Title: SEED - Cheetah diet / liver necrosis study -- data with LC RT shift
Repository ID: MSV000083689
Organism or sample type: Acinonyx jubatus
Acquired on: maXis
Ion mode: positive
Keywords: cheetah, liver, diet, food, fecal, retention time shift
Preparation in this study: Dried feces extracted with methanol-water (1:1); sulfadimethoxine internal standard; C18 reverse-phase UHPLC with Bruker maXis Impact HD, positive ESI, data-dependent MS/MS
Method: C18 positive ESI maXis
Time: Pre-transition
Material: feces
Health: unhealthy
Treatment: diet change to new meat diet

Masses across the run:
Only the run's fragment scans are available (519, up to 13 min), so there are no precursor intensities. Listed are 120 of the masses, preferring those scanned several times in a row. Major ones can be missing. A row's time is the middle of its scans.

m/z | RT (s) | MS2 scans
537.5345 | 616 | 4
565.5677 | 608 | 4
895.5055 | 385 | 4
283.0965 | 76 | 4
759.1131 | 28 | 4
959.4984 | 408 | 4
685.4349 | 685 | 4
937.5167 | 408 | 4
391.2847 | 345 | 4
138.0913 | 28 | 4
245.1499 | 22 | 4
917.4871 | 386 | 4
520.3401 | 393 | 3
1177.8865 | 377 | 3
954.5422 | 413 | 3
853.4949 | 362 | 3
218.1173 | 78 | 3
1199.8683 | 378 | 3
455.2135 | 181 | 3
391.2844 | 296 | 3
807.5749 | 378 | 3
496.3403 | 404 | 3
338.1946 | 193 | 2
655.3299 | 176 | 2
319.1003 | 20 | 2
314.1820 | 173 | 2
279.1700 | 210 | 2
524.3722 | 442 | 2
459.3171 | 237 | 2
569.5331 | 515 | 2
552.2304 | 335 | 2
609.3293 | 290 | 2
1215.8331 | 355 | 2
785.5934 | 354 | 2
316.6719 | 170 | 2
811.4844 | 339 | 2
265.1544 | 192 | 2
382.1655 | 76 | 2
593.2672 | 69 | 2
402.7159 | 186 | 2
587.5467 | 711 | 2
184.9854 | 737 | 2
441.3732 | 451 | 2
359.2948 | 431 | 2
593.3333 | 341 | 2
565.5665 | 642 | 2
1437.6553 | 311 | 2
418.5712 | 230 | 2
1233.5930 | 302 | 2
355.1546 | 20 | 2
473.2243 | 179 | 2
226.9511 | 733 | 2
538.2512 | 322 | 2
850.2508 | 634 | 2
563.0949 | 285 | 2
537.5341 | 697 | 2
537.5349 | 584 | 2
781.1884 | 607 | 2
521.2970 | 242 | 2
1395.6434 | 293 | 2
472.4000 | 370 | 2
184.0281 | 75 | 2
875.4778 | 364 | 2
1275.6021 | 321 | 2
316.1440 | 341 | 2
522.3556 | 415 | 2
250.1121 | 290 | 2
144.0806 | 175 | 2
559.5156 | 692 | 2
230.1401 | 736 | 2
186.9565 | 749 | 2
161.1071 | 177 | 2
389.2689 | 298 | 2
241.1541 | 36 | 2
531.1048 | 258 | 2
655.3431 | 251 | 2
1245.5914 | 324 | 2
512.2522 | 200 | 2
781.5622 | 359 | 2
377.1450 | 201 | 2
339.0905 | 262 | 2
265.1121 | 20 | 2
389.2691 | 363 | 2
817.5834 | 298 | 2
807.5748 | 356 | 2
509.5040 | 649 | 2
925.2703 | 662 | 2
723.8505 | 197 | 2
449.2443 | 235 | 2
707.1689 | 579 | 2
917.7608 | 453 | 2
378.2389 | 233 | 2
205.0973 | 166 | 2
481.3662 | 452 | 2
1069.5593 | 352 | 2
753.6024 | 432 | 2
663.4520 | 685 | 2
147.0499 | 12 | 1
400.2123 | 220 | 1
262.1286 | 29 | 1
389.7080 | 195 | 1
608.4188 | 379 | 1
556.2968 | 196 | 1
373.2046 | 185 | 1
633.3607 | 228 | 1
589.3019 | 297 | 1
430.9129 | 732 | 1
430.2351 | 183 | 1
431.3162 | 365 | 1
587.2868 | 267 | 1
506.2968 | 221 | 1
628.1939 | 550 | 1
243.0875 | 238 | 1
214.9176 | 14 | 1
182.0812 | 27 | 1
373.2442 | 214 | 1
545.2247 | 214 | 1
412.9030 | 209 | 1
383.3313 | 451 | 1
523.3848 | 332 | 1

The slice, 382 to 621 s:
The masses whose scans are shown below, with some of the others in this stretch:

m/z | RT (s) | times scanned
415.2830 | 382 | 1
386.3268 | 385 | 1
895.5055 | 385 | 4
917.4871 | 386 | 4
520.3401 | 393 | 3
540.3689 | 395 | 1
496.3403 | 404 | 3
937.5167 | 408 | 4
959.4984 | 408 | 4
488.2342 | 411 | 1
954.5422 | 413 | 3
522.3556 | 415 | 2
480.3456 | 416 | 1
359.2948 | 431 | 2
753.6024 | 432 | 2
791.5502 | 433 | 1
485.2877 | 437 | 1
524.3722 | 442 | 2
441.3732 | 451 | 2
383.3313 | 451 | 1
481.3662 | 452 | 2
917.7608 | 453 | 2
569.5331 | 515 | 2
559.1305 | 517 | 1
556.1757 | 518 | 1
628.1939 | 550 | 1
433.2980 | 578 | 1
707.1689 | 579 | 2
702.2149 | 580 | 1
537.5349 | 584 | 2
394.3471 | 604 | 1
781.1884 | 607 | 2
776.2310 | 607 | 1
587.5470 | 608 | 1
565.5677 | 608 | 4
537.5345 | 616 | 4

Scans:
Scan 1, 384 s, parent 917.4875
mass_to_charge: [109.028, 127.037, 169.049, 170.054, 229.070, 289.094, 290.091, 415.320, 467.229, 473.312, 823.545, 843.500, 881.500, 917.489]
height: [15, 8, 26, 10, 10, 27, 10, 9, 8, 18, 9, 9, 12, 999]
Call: Ion formula probably C47H74NaO16+. This scan alone may not settle the call. Estimated probability 0.74.

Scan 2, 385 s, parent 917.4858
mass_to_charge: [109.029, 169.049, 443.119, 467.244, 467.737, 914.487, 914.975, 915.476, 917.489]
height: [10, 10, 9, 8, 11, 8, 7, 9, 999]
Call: Ion formula probably C47H74NaO16+. This scan alone may not settle the call. Estimated probability 0.74.

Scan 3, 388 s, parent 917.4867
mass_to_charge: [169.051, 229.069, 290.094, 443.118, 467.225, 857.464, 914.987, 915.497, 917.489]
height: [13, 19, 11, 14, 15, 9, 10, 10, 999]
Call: Ion formula probably C47H74NaO16+.

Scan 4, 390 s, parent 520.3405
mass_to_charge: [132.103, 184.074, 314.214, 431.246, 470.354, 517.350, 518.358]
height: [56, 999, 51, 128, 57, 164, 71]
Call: Probably LPC 18:2, C26H50NO7P, as [M+H]+. Estimated probability 0.72.

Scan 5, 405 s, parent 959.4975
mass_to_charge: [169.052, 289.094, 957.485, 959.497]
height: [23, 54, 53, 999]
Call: Ion formula C49H76NaO17+; adduct and structure open. This ion alone may not settle the call.

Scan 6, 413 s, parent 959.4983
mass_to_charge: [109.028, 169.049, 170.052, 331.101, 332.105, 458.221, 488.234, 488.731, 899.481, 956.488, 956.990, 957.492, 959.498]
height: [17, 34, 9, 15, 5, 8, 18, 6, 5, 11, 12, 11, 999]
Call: Ion C49H76NaO17+, likely [M+Na]+ of C49H76O17; structure open. Estimated probability 0.82. Class: Prenol lipids. This ion alone may not settle the call.

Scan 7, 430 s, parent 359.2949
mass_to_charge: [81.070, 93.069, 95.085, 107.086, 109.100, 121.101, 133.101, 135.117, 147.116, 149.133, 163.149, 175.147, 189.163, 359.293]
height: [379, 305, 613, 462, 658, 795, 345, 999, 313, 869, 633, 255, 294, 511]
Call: [M+H-H2O]+ of C24H40O3; best candidate, uncertain: Lithocholic acid, CC(CCC(=O)O)C1CCC2C3CCC4CC(O)CCC4(C)C3CCC12C. Estimated probability 0.60. Class: Steroids and steroid derivatives.
Possible structures for C24H40O3 [M+H-H2O]+ (probability):
  0.60 Lithocholic acid, CC(CCC(=O)O)C1CCC2C3CCC4CC(O)CCC4(C)C3CCC12C
  0.04 CC(CCC(=O)O)C1CCC2C3CCC4CCCC(O)C4(C)C3CCC12C
  0.03 7alpha-Hydroxy-5beta-cholan-24-oic Acid, CC(CCC(=O)O)C1CCC2C3C(O)CC4CCCCC4(C)C3CCC12C
  0.33 something else

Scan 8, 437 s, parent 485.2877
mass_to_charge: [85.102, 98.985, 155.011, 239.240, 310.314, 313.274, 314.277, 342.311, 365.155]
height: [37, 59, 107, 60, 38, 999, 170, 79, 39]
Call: A weak lead: LPG 16:0, C22H45O9P, [M+H]+. This scan alone may not settle the call. Estimated probability 0.53.

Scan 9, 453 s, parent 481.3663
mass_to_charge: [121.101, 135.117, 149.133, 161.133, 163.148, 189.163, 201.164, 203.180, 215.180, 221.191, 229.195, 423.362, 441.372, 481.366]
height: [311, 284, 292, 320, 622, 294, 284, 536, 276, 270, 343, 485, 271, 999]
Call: Assigned product ions: 423.362 C30H47O+, 229.195 C17H25+, 203.180 C15H23+, 163.148 C12H19+, 161.133 C12H17+, 121.101 C9H13+. Ion C30H50NaO3+, likely [M+Na]+ of C30H50O3; structure open. Estimated probability 0.87.

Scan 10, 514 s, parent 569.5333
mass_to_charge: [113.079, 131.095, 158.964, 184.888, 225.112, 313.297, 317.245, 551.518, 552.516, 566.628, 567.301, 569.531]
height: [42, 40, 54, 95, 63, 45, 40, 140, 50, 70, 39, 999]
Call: Likely inorganic or metal-containing ion. Estimated probability 0.80.

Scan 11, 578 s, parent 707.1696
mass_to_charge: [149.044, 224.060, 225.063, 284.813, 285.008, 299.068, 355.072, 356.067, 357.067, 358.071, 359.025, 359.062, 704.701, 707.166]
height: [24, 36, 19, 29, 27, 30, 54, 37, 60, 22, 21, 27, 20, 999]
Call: Likely siloxane background ion. This scan alone may not settle the call. Estimated probability 0.93.

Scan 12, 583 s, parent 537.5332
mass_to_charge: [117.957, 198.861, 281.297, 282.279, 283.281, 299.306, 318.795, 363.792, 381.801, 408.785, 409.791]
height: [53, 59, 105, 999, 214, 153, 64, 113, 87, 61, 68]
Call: [M+H]+ of C34H68N2O2; a weak lead is N-[2-(hexadecanoylamino)ethyl]hexadecanamide, CCCCCCCCCCCCCCCC(=O)NCCNC(=O)CCCCCCCCCCCCCCC or something close to it. Estimated probability 0.64. Class: Fatty Acyls.

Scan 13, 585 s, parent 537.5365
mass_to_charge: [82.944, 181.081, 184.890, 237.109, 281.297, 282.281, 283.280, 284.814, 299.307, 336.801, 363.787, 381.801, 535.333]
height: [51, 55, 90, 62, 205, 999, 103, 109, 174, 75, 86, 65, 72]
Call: Ion formula probably C34H69N2O2+.

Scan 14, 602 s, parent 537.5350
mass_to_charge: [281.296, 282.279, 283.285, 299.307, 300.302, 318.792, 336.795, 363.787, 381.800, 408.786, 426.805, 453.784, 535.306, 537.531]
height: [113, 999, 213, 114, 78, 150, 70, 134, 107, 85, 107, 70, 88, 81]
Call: Peaks explained: 282.279 C18H36NO+, 281.296 C18H37N2+. [M+H]+ of C34H68N2O2; a weak lead is N-[2-(hexadecanoylamino)ethyl]hexadecanamide, CCCCCCCCCCCCCCCC(=O)NCCNC(=O)CCCCCCCCCCCCCCC or something close to it. Estimated probability 0.63. Class: Fatty Acyls.

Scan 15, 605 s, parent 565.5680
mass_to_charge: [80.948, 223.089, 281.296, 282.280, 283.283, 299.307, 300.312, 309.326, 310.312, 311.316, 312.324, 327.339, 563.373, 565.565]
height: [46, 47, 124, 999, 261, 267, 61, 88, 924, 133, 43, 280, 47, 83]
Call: Ion formula probably C36H73N2O2+. This spectrum alone may not be enough to confirm it.

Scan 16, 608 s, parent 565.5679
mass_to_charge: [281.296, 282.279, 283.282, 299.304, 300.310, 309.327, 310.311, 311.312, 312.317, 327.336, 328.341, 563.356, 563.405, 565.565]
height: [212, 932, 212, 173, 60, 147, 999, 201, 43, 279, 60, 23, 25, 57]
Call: Likely N-[2-(hexadecanoylamino)ethyl]octadecanamide, CCCCCCCCCCCCCCCCCC(=O)NCCNC(=O)CCCCCCCCCCCCCCC or a close isomer (C36H72N2O2, [M+H]+). Estimated probability 0.73. Class: Fatty Acyls.

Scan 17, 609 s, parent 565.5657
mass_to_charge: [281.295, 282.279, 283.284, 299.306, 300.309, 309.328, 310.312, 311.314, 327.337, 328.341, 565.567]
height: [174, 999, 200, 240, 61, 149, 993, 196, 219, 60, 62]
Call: Ion formula probably C36H73N2O2+. This spectrum alone may not be enough to confirm it. Estimated probability 0.81.
Possible structures for C36H72N2O2 [M+H]+ (probability):
  0.11 N-[2-(hexadecanoylamino)ethyl]octadecanamide, CCCCCCCCCCCCCCCCCC(=O)NCCNC(=O)CCCCCCCCCCCCCCC
  0.05 CCCCCCCCCCCCCCCC(=O)NCCN(CC)C(=O)CCCCCCCCCCCCCCC (in silico)
  0.84 something else

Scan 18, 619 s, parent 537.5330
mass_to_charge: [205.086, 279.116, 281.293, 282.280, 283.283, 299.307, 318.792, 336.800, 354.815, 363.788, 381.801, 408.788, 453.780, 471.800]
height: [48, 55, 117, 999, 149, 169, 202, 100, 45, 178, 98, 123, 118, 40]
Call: [M+H]+ of C34H68N2O2; a weak lead is N-[2-(hexadecanoylamino)ethyl]hexadecanamide, CCCCCCCCCCCCCCCC(=O)NCCNC(=O)CCCCCCCCCCCCCCC or something close to it.

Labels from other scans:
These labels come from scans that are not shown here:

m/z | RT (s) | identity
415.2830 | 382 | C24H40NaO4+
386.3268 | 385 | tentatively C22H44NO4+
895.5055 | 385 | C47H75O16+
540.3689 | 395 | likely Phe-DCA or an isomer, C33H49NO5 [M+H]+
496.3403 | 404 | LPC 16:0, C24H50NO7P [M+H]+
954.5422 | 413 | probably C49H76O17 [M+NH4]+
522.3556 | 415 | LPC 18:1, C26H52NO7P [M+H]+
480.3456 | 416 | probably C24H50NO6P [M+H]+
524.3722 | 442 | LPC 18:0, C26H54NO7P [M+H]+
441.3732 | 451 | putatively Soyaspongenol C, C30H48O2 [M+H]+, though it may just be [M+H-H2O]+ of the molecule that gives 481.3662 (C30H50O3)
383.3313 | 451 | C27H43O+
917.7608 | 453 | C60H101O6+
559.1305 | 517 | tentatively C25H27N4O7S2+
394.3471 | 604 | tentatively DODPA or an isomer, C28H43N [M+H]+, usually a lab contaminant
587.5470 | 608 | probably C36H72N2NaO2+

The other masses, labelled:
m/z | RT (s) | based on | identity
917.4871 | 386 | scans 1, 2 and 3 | tentatively C47H74NaO16+
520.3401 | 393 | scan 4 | likely LPC 18:2, C26H50NO7P [M+H]+
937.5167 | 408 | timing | probably [M+H]+ of the molecule that gives 959.4984 (C49H76O17)
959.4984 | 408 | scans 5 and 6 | probably C49H76O17 [M+Na]+
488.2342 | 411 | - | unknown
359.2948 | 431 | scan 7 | tentatively Lithocholic acid, C24H40O3 [M+H-H2O]+
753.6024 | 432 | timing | probably [2M+H]+ of the molecule that gives 359.2948 (tentatively Lithocholic acid)
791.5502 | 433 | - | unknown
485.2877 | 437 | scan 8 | tentatively LPG 16:0, C22H45O9P [M+H]+
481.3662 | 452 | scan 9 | probably C30H50O3 [M+Na]+
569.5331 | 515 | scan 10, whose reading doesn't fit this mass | unknown
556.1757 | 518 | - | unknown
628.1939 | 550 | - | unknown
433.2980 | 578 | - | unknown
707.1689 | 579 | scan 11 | probably a siloxane background ion
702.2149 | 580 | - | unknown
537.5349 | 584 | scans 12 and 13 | tentatively N-[2-(hexadecanoylamino)ethyl]hexadecanamide or an isomer, C34H68N2O2 [M+H]+, usually a lab contaminant
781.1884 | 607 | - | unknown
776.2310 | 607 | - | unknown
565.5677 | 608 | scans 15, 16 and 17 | likely N-[2-(hexadecanoylamino)ethyl]octadecanamide or an isomer, C36H72N2O2 [M+H]+, usually a lab contaminant
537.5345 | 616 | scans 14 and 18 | tentatively N-[2-(hexadecanoylamino)ethyl]hexadecanamide or an isomer, C34H68N2O2 [M+H]+, usually a lab contaminant

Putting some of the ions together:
- At 408 s, 2 masses probably come from one molecule, C49H76O17: 959.4984 [M+Na]+ and 937.5167 [M+H]+.
- At 431 s, 2 masses probably come from one molecule, tentatively Lithocholic acid (C24H40O3): 359.2948 [M+H-H2O]+ and 753.6024 [2M+H]+.